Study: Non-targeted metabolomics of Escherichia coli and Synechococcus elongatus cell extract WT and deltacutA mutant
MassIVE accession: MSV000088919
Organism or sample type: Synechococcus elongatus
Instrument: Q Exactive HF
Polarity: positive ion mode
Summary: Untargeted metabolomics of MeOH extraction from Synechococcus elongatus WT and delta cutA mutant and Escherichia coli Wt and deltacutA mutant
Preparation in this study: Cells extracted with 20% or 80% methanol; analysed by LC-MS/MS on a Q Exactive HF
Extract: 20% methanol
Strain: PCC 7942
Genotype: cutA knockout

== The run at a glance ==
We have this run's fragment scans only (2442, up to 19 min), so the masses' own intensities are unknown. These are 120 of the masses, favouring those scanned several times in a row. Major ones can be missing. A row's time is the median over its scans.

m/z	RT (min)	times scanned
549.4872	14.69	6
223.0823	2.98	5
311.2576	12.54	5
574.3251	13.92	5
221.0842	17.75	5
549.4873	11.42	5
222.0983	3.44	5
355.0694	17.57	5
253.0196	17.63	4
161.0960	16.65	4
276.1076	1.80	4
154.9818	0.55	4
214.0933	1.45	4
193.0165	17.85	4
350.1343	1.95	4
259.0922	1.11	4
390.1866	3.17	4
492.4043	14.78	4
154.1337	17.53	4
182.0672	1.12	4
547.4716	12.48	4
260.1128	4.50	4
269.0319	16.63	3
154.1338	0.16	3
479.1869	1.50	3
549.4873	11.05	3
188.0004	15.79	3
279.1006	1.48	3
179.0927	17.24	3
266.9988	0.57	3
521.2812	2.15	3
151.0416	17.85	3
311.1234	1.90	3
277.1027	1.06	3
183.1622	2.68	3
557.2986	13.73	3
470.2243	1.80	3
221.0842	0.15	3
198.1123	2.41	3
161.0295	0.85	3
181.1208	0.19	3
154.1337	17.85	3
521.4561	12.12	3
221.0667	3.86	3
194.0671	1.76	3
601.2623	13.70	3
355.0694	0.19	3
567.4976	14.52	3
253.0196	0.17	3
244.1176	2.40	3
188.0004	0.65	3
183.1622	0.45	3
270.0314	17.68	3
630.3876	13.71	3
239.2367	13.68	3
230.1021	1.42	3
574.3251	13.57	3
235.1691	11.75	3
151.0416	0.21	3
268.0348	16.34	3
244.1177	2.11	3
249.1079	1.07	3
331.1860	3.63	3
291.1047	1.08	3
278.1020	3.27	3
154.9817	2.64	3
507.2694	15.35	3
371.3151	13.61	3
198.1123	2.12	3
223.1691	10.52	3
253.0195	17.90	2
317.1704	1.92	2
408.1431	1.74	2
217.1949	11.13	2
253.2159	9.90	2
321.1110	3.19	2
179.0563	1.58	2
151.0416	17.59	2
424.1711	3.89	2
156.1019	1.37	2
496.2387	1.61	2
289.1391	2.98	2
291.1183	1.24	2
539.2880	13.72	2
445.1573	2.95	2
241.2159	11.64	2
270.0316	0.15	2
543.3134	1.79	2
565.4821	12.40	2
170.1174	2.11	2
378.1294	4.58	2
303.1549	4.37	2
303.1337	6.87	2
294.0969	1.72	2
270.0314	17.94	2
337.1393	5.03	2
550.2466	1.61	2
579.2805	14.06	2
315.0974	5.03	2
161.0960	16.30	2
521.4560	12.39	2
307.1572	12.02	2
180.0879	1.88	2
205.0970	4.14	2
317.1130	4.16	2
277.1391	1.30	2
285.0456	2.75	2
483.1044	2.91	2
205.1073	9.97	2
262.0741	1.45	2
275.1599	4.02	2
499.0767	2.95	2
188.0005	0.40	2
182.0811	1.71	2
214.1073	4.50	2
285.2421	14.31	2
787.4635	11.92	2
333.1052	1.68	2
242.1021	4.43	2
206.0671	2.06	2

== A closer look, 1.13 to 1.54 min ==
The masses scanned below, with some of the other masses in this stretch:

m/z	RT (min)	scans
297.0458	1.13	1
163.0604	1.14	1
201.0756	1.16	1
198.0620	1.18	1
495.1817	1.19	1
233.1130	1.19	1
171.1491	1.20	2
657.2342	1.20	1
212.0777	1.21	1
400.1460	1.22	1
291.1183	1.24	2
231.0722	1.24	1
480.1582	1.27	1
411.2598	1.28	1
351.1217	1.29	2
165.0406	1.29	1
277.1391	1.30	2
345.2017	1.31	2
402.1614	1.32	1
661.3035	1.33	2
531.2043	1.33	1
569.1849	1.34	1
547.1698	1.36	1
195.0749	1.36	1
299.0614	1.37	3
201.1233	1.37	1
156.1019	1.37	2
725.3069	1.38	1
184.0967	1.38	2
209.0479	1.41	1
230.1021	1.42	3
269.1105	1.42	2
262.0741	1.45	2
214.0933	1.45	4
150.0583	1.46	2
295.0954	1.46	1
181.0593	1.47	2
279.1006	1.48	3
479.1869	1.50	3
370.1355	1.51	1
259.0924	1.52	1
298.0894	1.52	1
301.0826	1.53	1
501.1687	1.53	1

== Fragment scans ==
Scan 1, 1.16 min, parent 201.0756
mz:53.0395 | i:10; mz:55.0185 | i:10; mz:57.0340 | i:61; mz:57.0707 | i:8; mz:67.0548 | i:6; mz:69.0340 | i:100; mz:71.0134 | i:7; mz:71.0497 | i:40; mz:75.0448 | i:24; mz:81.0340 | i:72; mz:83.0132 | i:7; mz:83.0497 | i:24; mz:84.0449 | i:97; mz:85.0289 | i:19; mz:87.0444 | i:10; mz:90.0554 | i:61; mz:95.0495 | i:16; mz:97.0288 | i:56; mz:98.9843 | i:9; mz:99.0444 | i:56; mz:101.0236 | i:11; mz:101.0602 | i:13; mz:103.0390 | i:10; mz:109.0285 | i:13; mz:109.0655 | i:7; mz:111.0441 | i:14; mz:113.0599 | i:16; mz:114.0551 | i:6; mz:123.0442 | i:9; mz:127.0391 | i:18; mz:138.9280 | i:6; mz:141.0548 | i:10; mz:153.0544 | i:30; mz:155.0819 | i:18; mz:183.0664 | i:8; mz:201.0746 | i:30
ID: The ion is C9H13O5+. Estimated probability 0.98.
Annotated peaks: m/z 53.0395 C4H5+ | m/z 55.0185 C3H3O+ | m/z 57.0340 C3H5O+ | m/z 57.0707 C4H9+ | m/z 67.0548 C5H7+ | m/z 69.0340 C4H5O+ | m/z 71.0134 C3H3O2+ | m/z 71.0497 C4H7O+ | m/z 75.0448 C3H7O2+ | m/z 81.0340 C5H5O+ | m/z 83.0132 C4H3O2+ | m/z 83.0497 C5H7O+ | m/z 85.0289 C4H5O2+ | m/z 87.0444 C4H7O2+ | m/z 95.0495 C6H7O+ | m/z 97.0288 C5H5O2+ | m/z 99.0444 C5H7O2+ | m/z 101.0236 C4H5O3+ | m/z 101.0602 C5H9O2+ | m/z 103.0390 C4H7O3+ | m/z 109.0285 C6H5O2+ | m/z 109.0655 C7H9O+ | m/z 111.0441 C6H7O2+ | m/z 113.0599 C6H9O2+ | m/z 123.0442 C7H7O2+ | m/z 127.0391 C6H7O3+ | m/z 141.0548 C7H9O3+ | m/z 153.0544 C8H9O3+ | m/z 201.0746 precursor

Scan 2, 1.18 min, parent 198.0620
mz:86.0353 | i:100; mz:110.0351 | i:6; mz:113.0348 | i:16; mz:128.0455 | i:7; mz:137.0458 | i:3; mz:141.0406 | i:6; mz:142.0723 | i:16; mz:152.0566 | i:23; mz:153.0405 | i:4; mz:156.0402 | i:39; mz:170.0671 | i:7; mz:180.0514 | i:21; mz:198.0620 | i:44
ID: The ion is C6H8N5O3+. Estimated probability 1.00.
Annotated peaks: m/z 110.0351 C4H4N3O+ | m/z 113.0348 C4H5N2O2+ | m/z 128.0455 C4H6N3O2+ | m/z 141.0406 C4H5N4O2+ | m/z 152.0566 C5H6N5O+ | m/z 156.0402 C5H6N3O3+ | m/z 170.0671 C5H8N5O2+ | m/z 180.0514 C6H6N5O2+ | m/z 198.0620 precursor
Structure candidates for C6H7N5O3 [M+H]+, most likely first: CN1C(=O)NC2=NNC=NC2(O)C1=O, p=0.21 | Nc1nc2c(c(=O)[nH]1)NC(=O)C(O)N2 (in silico), p=0.07 | 2-amino-4-hydroxy-9-methyl-1H-purine-6,8-dione, CN1C(=O)N=C2C(=O)NC(N)=NC21O, p=0.04 | something else, p=0.68

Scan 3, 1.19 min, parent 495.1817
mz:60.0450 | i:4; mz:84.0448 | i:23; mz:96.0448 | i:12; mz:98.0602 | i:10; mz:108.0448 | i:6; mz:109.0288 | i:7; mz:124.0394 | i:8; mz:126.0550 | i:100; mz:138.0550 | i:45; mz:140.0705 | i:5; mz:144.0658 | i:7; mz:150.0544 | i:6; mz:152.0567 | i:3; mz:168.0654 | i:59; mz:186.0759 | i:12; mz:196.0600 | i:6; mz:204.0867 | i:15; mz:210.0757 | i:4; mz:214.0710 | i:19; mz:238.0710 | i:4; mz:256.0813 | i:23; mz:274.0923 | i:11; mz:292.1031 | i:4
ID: The ion is C19H31N2O13+. Estimated probability 0.99. Likely class: Organooxygen compounds.
Annotated peaks: m/z 84.0448 C4H6NO+ | m/z 96.0448 C5H6NO+ | m/z 98.0602 C5H8NO+ | m/z 108.0448 C6H6NO+ | m/z 109.0288 C6H5O2+ | m/z 124.0394 C6H6NO2+ | m/z 126.0550 C6H8NO2+ | m/z 138.0550 C7H8NO2+ | m/z 140.0705 C7H10NO2+ | m/z 144.0658 C6H10NO3+ | m/z 150.0544 C8H8NO2+ | m/z 168.0654 C8H10NO3+ | m/z 186.0759 C8H12NO4+ | m/z 196.0600 C9H10NO4+ | m/z 204.0867 C8H14NO5+ | m/z 214.0710 C9H12NO5+ | m/z 256.0813 C11H14NO6+ | m/z 274.0923 C11H16NO7+

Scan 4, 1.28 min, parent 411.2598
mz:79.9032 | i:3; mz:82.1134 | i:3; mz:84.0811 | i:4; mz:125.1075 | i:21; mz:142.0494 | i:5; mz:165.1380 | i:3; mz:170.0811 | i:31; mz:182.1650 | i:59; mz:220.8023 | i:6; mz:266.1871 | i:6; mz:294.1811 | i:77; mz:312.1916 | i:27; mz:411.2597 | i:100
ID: Ion formula probably C20H35N4O5+. Estimated probability 0.85.
Annotated peaks: m/z 84.0811 C5H10N+ | m/z 125.1075 C7H13N2+ | m/z 142.0494 C6H8NO3+ | m/z 165.1380 C10H17N2+ | m/z 170.0811 C8H12NO3+ | m/z 182.1650 C10H20N3+ | m/z 266.1871 C14H24N3O2+ | m/z 294.1811 C15H24N3O3+ | m/z 312.1916 C15H26N3O4+ | m/z 411.2597 precursor

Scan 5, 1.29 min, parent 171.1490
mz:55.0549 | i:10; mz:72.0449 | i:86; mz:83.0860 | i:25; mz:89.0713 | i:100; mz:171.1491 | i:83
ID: C9H19N2O+; most likely C9H18N2O as [M+H]+. No structure assigned. Estimated probability 0.91.
Annotated peaks: m/z 55.0549 C4H7+ | m/z 72.0449 C3H6NO+ | m/z 83.0860 C6H11+ | m/z 89.0713 C3H9N2O+ | m/z 171.1491 precursor
Structure candidates for C9H18N2O [M+H]+, most likely first: 3-Cyclohexyl-1,1-dimethylurea, CN(C)C(=O)NC1CCCCC1, p=0.28 | something else, p=0.72

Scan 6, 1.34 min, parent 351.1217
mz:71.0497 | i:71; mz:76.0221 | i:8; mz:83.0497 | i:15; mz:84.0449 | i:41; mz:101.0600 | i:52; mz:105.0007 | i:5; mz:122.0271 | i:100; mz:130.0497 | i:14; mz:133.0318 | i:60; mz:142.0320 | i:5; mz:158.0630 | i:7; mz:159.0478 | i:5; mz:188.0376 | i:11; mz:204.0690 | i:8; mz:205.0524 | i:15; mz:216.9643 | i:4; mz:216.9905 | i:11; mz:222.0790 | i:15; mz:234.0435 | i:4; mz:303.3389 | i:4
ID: C13H23N2O7S+; most likely C13H22N2O7S as [M+H]+. No structure assigned. Estimated probability 0.95. Likely class: Carboxylic acids and derivatives.
Annotated peaks: m/z 71.0497 C4H7O+ | m/z 76.0221 C2H6NS+ | m/z 83.0497 C5H7O+ | m/z 84.0449 C4H6NO+ | m/z 101.0600 C5H9O2+ | m/z 105.0007 C3H5O2S+ | m/z 122.0271 C3H8NO2S+ | m/z 130.0497 C5H8NO3+ | m/z 133.0318 C5H9O2S+ | m/z 142.0320 C6H8NOS+ | m/z 158.0630 C7H12NOS+ | m/z 159.0478 C7H11O2S+ | m/z 188.0376 C7H10NO3S+ | m/z 204.0690 C8H14NO3S+ | m/z 205.0524 C8H13O4S+ | m/z 222.0790 C8H16NO4S+

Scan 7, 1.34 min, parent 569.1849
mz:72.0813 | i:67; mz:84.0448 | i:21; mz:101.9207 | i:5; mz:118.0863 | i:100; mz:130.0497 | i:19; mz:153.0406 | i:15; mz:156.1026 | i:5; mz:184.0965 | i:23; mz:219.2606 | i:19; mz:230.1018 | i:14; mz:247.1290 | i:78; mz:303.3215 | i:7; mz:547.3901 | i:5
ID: Fragments with one fitting formula: 130.0497 C5H8NO3+, 118.0863 C5H12NO2+, 84.0448 C4H6NO+, 72.0813 C4H10N+. Ranked ion formulas (unconfirmed): C20H34N4O13P+, score 0.11. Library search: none.

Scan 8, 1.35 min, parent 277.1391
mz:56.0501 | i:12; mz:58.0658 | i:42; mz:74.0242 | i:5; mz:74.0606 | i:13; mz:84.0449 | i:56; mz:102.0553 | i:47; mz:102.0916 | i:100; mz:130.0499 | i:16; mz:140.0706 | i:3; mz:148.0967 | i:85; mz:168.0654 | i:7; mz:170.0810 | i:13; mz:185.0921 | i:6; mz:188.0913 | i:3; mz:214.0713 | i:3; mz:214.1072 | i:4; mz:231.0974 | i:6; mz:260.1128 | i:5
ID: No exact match. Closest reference: gamma-Glutamylleucine, CC(C)CC(N=C(O)CCC(N)C(=O)O)C(=O)O ([M+H]+ 261.1445), shifted by +15.9949 (+O). (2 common, 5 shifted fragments) So [M+H]+ of C11H20N2O6. The link is tentative.
Annotated peaks: m/z 56.0501 C3H6N+ | m/z 84.0449 C4H6NO+ | m/z 102.0553 C4H8NO2+ | m/z 102.0916 C5H12NO+ | m/z 130.0499 C5H8NO3+ | m/z 148.0967 C6H14NO3+ | m/z 214.1072 C10H16NO4+ | m/z 260.1128 C11H18NO6+

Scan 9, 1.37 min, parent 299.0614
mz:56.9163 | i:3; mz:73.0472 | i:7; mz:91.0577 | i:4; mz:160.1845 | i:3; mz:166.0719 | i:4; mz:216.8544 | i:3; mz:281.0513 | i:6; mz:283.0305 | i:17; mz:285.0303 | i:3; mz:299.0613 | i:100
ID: Reads as metal adduct ion. Estimated probability 0.52.

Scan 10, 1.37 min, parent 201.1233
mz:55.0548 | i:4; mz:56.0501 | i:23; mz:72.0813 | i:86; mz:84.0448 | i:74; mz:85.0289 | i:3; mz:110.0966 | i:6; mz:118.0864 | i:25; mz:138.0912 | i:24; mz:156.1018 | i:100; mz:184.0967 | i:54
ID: Tentatively 2-(4-aminobut-2-enoylamino)-3-methylbutanoic acid, CC(C)C(NC(=O)C=CCN)C(=O)O (C9H16N2O3, [M+H]+). Estimated probability 0.55. Likely class: Carboxylic acids and derivatives.
Annotated peaks: m/z 56.0501 C3H6N+ | m/z 72.0813 C4H10N+ | m/z 84.0448 C4H6NO+ | m/z 110.0966 C7H12N+ | m/z 118.0864 C5H12NO2+ | m/z 138.0912 C8H12NO+ | m/z 156.1018 C8H14NO2+ | m/z 184.0967 C9H14NO3+
Structure candidates for C9H16N2O3 [M+H]+, most likely first: 2-(4-aminobut-2-enoylamino)-3-methylbutanoic acid, CC(C)C(NC(=O)C=CCN)C(=O)O, p=0.55 | CC=C(N)C(=O)NC(C(=O)O)C(C)C (in silico), p=0.06 | something else, p=0.39

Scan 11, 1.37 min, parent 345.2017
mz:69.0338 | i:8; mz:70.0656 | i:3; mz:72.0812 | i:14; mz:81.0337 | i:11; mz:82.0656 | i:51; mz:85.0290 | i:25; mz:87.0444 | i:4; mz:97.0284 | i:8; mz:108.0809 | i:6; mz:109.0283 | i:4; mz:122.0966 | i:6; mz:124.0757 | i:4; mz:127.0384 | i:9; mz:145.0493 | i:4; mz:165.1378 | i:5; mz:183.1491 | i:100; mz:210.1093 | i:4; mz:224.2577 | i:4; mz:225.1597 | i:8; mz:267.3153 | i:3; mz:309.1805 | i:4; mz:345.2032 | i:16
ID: C16H29N2O6+; most likely C16H28N2O6 as [M+H]+. No structure assigned. Estimated probability 0.78.
Annotated peaks: m/z 69.0338 C4H5O+ | m/z 72.0812 C4H10N+ | m/z 81.0337 C5H5O+ | m/z 82.0656 C5H8N+ | m/z 85.0290 C4H5O2+ | m/z 97.0284 C5H5O2+ | m/z 108.0809 C7H10N+ | m/z 109.0283 C6H5O2+ | m/z 122.0966 C8H12N+ | m/z 124.0757 C7H10NO+ | m/z 127.0384 C6H7O3+ | m/z 145.0493 C6H9O4+ | m/z 165.1378 C10H17N2+ | m/z 183.1491 C10H19N2O+ | m/z 225.1597 C12H21N2O2+ | m/z 345.2032 precursor

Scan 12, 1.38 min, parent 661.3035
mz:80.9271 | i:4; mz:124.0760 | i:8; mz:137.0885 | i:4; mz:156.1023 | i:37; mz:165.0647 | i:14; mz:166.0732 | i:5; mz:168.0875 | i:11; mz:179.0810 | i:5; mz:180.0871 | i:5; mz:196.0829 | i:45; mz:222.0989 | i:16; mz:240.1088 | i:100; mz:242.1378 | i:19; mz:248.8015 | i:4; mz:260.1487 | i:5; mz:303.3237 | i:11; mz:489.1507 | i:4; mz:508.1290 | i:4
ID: C34H39F2N8O4+ fits the precursor's mass; [M+H]+ of C34H38F2N8O4. Structure not assigned.
Annotated peaks: m/z 137.0885 C5H11F2N2+ | m/z 156.1023 C8H14NO2+ | m/z 168.0875 C6H10N5O+ | m/z 196.0829 C7H10N5O2+ | m/z 240.1088 C9H14N5O3+

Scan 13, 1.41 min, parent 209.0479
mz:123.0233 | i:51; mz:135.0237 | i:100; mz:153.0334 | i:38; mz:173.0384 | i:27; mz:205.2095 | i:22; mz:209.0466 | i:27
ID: Likely calcium adduct ion: CaC9H13O3+. Estimated probability 0.72.

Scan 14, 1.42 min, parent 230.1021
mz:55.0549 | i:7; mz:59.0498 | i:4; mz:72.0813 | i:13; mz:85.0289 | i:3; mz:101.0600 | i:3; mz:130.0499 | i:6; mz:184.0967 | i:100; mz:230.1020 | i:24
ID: The ion is C10H16NO5+. Estimated probability 1.00.
Annotated peaks: m/z 55.0549 C4H7+ | m/z 72.0813 C4H10N+ | m/z 130.0499 C5H8NO3+ | m/z 184.0967 C9H14NO3+ | m/z 230.1020 precursor

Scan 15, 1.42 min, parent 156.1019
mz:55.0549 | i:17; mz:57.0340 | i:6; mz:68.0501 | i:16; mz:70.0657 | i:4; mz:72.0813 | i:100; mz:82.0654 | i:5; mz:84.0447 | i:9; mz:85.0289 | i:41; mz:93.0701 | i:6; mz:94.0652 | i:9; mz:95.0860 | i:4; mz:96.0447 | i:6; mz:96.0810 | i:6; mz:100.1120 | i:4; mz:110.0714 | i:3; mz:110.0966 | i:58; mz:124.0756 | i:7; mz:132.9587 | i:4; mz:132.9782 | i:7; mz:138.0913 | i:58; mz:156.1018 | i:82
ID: The ion is C8H14NO2+. Estimated probability 0.99.
Annotated peaks: m/z 55.0549 C4H7+ | m/z 57.0340 C3H5O+ | m/z 68.0501 C4H6N+ | m/z 72.0813 C4H10N+ | m/z 82.0654 C5H8N+ | m/z 84.0447 C4H6NO+ | m/z 85.0289 C4H5O2+ | m/z 93.0701 C7H9+ | m/z 94.0652 C6H8N+ | m/z 95.0860 C7H11+ | m/z 96.0447 C5H6NO+ | m/z 96.0810 C6H10N+ | m/z 110.0966 C7H12N+ | m/z 124.0756 C7H10NO+ | m/z 138.0913 C8H12NO+ | m/z 156.1018 precursor

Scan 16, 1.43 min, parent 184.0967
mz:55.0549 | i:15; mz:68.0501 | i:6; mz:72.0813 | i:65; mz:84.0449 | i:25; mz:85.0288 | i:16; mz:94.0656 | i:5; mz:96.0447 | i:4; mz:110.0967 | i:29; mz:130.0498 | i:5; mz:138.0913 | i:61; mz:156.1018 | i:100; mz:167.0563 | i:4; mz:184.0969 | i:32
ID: Comes out with scan 10, and the two masses fit one molecule, C9H16N2O3, as [M+H]+ there and [M+H-NH3]+ here. That would make the ion C9H14NO3+.
Annotated peaks: m/z 55.0549 C4H7+ | m/z 68.0501 C4H6N+ | m/z 72.0813 C4H10N+ | m/z 84.0449 C4H6NO+ | m/z 85.0288 C4H5O2+ | m/z 94.0656 C6H8N+ | m/z 110.0967 C7H12N+ | m/z 130.0498 C5H8NO3+ | m/z 138.0913 C8H12NO+ | m/z 156.1018 C8H14NO2+ | m/z 184.0969 precursor

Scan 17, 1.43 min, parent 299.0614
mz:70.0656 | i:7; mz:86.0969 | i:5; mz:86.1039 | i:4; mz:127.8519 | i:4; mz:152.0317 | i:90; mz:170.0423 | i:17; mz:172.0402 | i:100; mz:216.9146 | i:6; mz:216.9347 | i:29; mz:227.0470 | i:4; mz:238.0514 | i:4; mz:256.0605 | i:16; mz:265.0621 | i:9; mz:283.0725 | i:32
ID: Fragments with one fitting formula: 86.0969 C5H12N+, 70.0656 C4H8N+. No confident formula. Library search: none.

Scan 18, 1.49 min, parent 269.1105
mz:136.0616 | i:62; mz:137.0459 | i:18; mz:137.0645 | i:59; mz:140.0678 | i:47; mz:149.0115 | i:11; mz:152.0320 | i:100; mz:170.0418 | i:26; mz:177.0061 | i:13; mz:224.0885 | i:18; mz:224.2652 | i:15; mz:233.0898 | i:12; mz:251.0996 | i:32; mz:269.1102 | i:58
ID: C10H18N2NaO5+; most likely C10H18N2O5 as [M+Na]+. No structure assigned. Estimated probability 0.96. Likely class: Carboxylic acids and derivatives.
Annotated peaks: m/z 140.0678 C5H11NNaO2+ | m/z 152.0320 C5H7NNaO3+ | m/z 170.0418 C5H9NNaO4+ | m/z 251.0996 C10H16N2NaO4+ | m/z 269.1102 precursor
Structure candidates for C10H18N2O5 [M+Na]+, most likely first: gamma-glutamylvaline, CC(C)C(NC(=O)CCC(N)C(=O)O)C(=O)O, p=0.14 | something else, p=0.86

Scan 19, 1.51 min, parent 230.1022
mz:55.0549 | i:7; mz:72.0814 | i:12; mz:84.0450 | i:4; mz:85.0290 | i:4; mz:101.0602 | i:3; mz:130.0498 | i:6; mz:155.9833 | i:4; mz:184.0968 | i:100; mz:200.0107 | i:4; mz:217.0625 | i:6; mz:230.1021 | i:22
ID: C10H16NO5+; most likely C10H15NO5 as [M+H]+. No structure assigned. Estimated probability 0.81.
Annotated peaks: m/z 55.0549 C4H7+ | m/z 72.0814 C4H10N+ | m/z 130.0498 C5H8NO3+ | m/z 184.0968 C9H14NO3+ | m/z 230.1021 precursor
Structure candidates for C10H15NO5 [M+H]+, most likely first: CC(C)C(C(=O)O)N1C(=O)CCC1C(=O)O (in silico), p=0.16 | CC(C)C(C(=O)O)N1CC(C(=O)O)CC1=O, p=0.05 | something else, p=0.79

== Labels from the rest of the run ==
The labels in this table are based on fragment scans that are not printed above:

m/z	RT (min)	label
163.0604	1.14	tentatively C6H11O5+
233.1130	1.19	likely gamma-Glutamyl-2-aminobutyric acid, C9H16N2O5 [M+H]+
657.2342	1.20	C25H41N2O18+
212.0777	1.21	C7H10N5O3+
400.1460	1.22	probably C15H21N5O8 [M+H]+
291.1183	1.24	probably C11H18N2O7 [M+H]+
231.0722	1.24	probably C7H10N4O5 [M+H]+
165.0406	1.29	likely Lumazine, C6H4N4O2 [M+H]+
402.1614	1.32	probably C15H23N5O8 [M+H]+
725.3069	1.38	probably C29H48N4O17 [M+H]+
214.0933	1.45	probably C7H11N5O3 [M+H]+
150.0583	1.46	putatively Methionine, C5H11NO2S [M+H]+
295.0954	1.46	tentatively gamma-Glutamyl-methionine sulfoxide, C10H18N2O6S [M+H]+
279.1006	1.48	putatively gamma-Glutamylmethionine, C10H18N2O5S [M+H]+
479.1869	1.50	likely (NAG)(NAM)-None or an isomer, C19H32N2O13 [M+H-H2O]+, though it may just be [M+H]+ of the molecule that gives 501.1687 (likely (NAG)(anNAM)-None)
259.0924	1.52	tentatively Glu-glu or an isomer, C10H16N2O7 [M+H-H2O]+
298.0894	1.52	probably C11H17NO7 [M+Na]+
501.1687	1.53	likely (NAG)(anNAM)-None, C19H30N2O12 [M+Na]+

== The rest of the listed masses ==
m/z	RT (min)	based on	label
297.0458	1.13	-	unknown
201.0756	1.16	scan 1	C9H13O5+
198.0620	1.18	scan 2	C6H8N5O3+
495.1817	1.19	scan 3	C19H31N2O13+
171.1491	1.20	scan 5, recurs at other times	probably C9H18N2O [M+H]+ (perhaps background, or a peak's tail)
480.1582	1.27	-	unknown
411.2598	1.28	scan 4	tentatively C20H35N4O5+
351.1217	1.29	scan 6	probably C13H22N2O7S [M+H]+
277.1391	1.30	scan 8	probably C11H20N2O6 [M+H]+
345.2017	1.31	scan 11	probably C16H28N2O6 [M+H]+
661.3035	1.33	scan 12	probably C34H38F2N8O4 [M+H]+
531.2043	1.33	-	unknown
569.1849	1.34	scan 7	unknown
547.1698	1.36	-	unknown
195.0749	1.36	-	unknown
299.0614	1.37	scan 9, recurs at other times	probably a metal adduct ion (perhaps background, or a peak's tail)
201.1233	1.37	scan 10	tentatively 2-(4-aminobut-2-enoylamino)-3-methylbutanoic acid, C9H16N2O3 [M+H]+
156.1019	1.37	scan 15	C8H14NO2+
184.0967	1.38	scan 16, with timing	probably [M+H-NH3]+ of the molecule that gives 201.1233 (C9H16N2O3)
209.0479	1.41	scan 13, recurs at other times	probably a calcium adduct ion (perhaps background, or a peak's tail)
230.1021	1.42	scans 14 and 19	probably C10H15NO5 [M+H]+
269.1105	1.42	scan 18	probably C10H18N2O5 [M+Na]+
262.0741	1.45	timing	probably [M+H-NH3]+ of the molecule that gives 279.1006 (putatively gamma-Glutamylmethionine)
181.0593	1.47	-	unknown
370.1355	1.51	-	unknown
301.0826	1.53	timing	probably [M+Na]+ of the molecule that gives 279.1006 (putatively gamma-Glutamylmethionine)

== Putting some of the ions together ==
- At 1.37 min, 2 masses probably come from one molecule, tentatively 2-(4-aminobut-2-enoylamino)-3-methylbutanoic acid (C9H16N2O3): 201.1233 [M+H]+ and 184.0967 [M+H-NH3]+.
- At 1.48 min, 3 masses probably come from one molecule, putatively gamma-Glutamylmethionine (C10H18N2O5S): 279.1006 [M+H]+, 301.0826 [M+Na]+ and 262.0741 [M+H-NH3]+.